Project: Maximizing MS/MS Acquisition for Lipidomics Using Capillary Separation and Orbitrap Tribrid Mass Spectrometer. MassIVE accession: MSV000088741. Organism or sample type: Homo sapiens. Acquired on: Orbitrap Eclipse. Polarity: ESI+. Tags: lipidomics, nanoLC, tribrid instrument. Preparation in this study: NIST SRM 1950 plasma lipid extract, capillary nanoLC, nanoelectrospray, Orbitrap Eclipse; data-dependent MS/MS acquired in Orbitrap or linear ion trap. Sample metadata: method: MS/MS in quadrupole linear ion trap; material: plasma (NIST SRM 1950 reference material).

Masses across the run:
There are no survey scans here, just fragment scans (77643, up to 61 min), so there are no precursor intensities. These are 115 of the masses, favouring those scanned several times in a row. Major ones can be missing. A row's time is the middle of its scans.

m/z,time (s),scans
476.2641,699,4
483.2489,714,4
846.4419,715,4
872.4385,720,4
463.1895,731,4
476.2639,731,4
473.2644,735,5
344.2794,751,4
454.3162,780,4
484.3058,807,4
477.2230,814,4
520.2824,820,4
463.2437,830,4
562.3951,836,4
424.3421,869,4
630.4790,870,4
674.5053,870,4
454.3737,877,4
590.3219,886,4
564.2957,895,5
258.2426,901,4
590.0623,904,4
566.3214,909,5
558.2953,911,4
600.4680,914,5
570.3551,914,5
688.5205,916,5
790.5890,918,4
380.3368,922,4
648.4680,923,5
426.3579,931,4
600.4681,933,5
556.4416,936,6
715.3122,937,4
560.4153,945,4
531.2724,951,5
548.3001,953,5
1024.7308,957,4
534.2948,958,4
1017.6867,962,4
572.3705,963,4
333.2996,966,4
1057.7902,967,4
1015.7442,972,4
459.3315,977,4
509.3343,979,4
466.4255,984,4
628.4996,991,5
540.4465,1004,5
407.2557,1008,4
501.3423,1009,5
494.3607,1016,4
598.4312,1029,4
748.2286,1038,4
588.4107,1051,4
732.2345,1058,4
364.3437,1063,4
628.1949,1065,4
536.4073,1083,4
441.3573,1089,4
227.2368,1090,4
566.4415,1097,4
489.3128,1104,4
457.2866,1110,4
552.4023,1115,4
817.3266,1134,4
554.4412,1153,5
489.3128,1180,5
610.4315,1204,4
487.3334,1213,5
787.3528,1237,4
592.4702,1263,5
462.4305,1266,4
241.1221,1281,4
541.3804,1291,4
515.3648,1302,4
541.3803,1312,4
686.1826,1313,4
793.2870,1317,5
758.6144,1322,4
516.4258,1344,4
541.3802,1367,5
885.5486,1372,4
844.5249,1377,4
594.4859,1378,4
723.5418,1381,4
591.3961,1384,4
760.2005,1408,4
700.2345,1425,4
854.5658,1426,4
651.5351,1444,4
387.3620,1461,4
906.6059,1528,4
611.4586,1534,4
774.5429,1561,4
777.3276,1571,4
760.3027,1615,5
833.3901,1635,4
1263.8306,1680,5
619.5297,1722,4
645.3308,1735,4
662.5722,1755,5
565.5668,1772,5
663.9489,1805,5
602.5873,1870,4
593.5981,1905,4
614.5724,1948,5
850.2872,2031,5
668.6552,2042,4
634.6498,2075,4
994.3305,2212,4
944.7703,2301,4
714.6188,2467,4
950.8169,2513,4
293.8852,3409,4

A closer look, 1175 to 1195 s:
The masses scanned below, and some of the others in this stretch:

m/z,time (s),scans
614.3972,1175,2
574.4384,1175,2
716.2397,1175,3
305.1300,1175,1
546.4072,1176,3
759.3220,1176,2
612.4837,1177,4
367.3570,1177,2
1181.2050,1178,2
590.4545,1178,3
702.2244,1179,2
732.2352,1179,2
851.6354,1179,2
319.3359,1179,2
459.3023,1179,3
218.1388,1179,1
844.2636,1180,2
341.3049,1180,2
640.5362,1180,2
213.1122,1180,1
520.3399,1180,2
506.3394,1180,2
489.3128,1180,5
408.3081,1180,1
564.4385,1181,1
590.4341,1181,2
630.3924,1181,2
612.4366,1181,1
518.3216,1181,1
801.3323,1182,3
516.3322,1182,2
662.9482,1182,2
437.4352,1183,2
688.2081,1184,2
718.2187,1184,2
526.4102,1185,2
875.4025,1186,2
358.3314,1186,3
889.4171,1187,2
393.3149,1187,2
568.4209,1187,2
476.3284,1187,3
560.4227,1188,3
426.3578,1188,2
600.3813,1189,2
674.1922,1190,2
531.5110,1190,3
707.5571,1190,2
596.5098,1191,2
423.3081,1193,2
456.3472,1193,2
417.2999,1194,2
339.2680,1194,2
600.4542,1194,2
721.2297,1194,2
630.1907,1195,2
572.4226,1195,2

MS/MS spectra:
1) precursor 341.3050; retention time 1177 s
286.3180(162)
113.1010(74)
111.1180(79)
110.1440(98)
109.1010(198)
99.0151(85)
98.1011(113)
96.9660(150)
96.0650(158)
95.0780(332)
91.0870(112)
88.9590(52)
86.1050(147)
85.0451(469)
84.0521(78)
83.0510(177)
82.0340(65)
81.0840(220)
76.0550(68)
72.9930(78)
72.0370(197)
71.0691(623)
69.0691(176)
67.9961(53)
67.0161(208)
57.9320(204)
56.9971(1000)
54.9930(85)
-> Tentative composition C21H41O3+. Much of the strong signal is not assigned to this ion.

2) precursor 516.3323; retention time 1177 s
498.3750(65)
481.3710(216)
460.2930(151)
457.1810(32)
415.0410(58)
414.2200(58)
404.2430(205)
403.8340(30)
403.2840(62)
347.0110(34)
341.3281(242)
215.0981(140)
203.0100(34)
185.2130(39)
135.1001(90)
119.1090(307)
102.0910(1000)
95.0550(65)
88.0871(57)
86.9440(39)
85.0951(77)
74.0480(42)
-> No formula scored well. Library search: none.

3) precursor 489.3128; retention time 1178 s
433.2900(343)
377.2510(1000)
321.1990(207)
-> Ion formula C29H46O4P+; adduct and structure open. A better scan would help confirm this.

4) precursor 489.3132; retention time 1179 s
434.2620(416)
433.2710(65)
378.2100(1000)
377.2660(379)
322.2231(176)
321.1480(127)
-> Ion formula C29H46O4P+; adduct and structure open. A better scan would help confirm this. Much of the strong signal is not assigned to this ion.

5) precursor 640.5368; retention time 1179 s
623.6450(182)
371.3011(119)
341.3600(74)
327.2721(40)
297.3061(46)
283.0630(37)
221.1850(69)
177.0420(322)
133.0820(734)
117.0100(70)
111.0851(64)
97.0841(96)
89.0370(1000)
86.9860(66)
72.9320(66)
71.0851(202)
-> Tentative composition C34H74NO9+. A better scan would help confirm this. Much of the strong signal is not assigned to this ion.

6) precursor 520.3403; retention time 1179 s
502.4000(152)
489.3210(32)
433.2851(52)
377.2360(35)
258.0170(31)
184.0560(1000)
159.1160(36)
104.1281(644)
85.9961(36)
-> Tentative composition C26H51NO7P+. A better scan would help confirm this.

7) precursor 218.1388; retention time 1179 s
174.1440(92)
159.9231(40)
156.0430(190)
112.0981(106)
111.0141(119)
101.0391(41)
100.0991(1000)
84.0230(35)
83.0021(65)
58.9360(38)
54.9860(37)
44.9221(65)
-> Tentative composition C10H20NO4+. Much of the strong signal is not assigned to this ion.

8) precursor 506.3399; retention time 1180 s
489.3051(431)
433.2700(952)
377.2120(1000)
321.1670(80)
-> Tentative composition C29H49NO4P+. A better scan would help confirm this.

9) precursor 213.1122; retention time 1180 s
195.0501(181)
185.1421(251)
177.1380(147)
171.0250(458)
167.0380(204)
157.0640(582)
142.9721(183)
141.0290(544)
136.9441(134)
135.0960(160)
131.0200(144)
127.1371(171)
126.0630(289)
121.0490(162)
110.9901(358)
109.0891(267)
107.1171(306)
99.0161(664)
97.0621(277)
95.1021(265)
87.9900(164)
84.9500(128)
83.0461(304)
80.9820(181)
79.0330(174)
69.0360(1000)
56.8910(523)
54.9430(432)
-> Tentative composition C11H17O4+. Much of the strong signal is not assigned to this ion.

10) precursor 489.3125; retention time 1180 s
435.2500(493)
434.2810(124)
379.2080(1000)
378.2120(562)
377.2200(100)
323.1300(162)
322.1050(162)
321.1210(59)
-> Ion formula C29H46O4P+; adduct and structure open. A better scan would help confirm this. Much of the strong signal is not assigned to this ion.

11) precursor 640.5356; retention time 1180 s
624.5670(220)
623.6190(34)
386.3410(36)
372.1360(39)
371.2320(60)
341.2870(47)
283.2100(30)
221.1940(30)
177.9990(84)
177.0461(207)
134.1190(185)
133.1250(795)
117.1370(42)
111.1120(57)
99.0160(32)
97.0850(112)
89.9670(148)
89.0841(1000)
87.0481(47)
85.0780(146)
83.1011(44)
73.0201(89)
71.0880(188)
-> Ion formula C34H74NO9+; adduct and structure open. A better scan would help confirm this. Much of the strong signal is not assigned to this ion.

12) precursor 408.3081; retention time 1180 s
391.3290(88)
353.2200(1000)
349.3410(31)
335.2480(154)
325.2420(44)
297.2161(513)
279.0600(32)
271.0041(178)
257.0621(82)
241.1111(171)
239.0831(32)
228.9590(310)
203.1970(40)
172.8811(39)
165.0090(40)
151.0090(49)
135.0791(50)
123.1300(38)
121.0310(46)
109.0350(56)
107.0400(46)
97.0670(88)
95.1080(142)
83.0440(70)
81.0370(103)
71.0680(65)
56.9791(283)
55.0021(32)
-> Tentative composition C22H43NNaO4+. This ion alone may not settle the call. Much of the strong signal is not assigned to this ion.

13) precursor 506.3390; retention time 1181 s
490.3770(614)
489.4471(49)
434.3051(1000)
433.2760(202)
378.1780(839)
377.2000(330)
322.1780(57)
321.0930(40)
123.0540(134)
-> Tentative composition C29H49NO4P+. A better scan would help confirm this. Much of the strong signal is not assigned to this ion.

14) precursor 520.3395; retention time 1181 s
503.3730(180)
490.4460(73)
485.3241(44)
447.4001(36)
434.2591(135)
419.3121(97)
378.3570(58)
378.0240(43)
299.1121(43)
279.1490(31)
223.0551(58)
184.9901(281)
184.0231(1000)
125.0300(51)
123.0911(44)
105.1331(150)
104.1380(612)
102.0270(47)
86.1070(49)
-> Tentative composition C26H51NO7P+. Much of the strong signal is not assigned to this ion.

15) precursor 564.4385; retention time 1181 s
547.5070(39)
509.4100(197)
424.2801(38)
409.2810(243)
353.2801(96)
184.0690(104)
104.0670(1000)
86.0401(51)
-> Tentative composition C30H63NO6P+.

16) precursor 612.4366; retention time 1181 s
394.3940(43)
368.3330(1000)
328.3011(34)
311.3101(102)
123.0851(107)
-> Tentative composition C32H64NNaO6P+. This ion alone may not settle the call.

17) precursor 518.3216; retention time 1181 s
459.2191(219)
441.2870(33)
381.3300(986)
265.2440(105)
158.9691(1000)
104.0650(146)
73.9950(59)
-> Ion formula C24H50NNaO7P+; adduct and structure open. This ion alone may not settle the call. Much of the strong signal is not assigned to this ion.

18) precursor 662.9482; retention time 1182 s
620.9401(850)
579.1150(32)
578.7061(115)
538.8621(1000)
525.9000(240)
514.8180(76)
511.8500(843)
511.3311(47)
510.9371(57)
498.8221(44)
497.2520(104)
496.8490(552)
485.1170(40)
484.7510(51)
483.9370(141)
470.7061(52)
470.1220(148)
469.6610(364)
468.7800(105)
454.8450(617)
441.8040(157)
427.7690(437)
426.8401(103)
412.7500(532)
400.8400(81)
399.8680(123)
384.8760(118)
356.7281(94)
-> Reads as inorganic or metal-containing ion.

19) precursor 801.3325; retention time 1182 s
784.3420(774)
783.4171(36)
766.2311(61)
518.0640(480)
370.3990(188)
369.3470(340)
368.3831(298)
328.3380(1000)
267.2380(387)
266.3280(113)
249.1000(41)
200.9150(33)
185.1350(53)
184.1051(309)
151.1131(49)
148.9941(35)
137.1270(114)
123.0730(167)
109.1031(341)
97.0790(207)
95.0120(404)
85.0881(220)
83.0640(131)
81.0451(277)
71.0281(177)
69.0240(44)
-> No formula scored well. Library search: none.

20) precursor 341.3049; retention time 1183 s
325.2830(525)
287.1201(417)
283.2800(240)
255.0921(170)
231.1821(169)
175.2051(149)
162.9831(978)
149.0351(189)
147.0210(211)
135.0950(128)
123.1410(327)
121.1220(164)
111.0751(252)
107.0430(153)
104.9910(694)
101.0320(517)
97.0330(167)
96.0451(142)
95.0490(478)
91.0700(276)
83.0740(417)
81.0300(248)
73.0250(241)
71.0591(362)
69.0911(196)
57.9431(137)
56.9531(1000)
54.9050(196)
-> Ion formula C21H41O3+; adduct and structure open. A better scan would help confirm this. Much of the strong signal is not assigned to this ion.

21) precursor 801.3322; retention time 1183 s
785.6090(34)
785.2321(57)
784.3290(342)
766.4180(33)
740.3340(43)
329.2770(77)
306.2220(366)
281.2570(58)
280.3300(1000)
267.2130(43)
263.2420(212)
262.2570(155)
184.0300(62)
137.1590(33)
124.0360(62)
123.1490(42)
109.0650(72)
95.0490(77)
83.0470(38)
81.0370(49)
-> No formula scored well. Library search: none.

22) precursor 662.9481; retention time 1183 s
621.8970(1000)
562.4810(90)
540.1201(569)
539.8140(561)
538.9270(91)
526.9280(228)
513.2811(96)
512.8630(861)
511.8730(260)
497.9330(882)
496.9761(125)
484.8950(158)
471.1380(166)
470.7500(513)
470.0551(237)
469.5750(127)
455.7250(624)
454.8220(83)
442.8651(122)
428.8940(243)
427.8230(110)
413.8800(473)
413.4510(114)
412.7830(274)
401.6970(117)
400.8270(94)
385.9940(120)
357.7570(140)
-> Reads as inorganic or metal-containing ion.

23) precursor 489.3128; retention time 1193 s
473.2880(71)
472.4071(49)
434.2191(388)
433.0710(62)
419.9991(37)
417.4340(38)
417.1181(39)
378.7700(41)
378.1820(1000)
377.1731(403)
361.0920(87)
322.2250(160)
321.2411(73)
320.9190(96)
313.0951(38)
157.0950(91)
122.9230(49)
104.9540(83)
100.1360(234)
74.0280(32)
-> Ion formula C29H46O4P+; adduct and structure open. A better scan would help confirm this. Much of the strong signal is not assigned to this ion.

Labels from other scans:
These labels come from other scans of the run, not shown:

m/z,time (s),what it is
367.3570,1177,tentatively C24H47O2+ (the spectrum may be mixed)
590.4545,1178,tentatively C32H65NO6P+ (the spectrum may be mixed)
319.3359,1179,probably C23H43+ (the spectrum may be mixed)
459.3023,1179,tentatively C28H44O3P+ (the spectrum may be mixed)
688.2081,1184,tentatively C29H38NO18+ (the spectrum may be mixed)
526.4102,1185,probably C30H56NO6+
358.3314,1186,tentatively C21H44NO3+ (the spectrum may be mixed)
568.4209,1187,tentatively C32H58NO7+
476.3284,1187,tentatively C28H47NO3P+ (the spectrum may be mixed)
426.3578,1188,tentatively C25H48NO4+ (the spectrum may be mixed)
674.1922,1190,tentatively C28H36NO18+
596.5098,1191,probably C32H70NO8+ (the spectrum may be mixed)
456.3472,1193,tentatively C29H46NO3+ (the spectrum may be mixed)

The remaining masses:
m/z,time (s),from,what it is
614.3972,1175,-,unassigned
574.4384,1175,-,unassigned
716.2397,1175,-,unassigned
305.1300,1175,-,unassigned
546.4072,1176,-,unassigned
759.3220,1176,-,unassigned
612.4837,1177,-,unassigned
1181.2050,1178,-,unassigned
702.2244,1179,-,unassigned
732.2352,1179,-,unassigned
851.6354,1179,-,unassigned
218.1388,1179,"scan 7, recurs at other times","tentatively C10H20NO4+ (the spectrum may be mixed) (perhaps background, or a peak's tail)"
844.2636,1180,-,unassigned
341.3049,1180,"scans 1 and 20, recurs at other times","tentatively C21H41O3+ (the spectrum may be mixed) (perhaps background, or a peak's tail)"
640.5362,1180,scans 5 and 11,tentatively C34H74NO9+ (the spectrum may be mixed)
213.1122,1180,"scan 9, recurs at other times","tentatively C11H17O4+ (the spectrum may be mixed) (perhaps background, or a peak's tail)"
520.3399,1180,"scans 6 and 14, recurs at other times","tentatively C26H51NO7P+ (perhaps background, or a peak's tail)"
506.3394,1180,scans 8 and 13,tentatively C29H49NO4P+
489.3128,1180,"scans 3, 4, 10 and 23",probably C29H46O4P+
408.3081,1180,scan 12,tentatively C22H43NNaO4+ (the spectrum may be mixed)
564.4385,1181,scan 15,tentatively C30H63NO6P+
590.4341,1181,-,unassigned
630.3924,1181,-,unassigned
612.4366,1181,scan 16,tentatively C32H64NNaO6P+
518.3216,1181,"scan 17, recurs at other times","probably C24H50NNaO7P+ (the spectrum may be mixed) (perhaps background, or a peak's tail)"
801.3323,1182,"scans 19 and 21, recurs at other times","unassigned (perhaps background, or a peak's tail)"
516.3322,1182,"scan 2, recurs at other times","unassigned (perhaps background, or a peak's tail)"
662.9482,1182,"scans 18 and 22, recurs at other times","probably an inorganic or metal-containing ion (perhaps background, or a peak's tail)"
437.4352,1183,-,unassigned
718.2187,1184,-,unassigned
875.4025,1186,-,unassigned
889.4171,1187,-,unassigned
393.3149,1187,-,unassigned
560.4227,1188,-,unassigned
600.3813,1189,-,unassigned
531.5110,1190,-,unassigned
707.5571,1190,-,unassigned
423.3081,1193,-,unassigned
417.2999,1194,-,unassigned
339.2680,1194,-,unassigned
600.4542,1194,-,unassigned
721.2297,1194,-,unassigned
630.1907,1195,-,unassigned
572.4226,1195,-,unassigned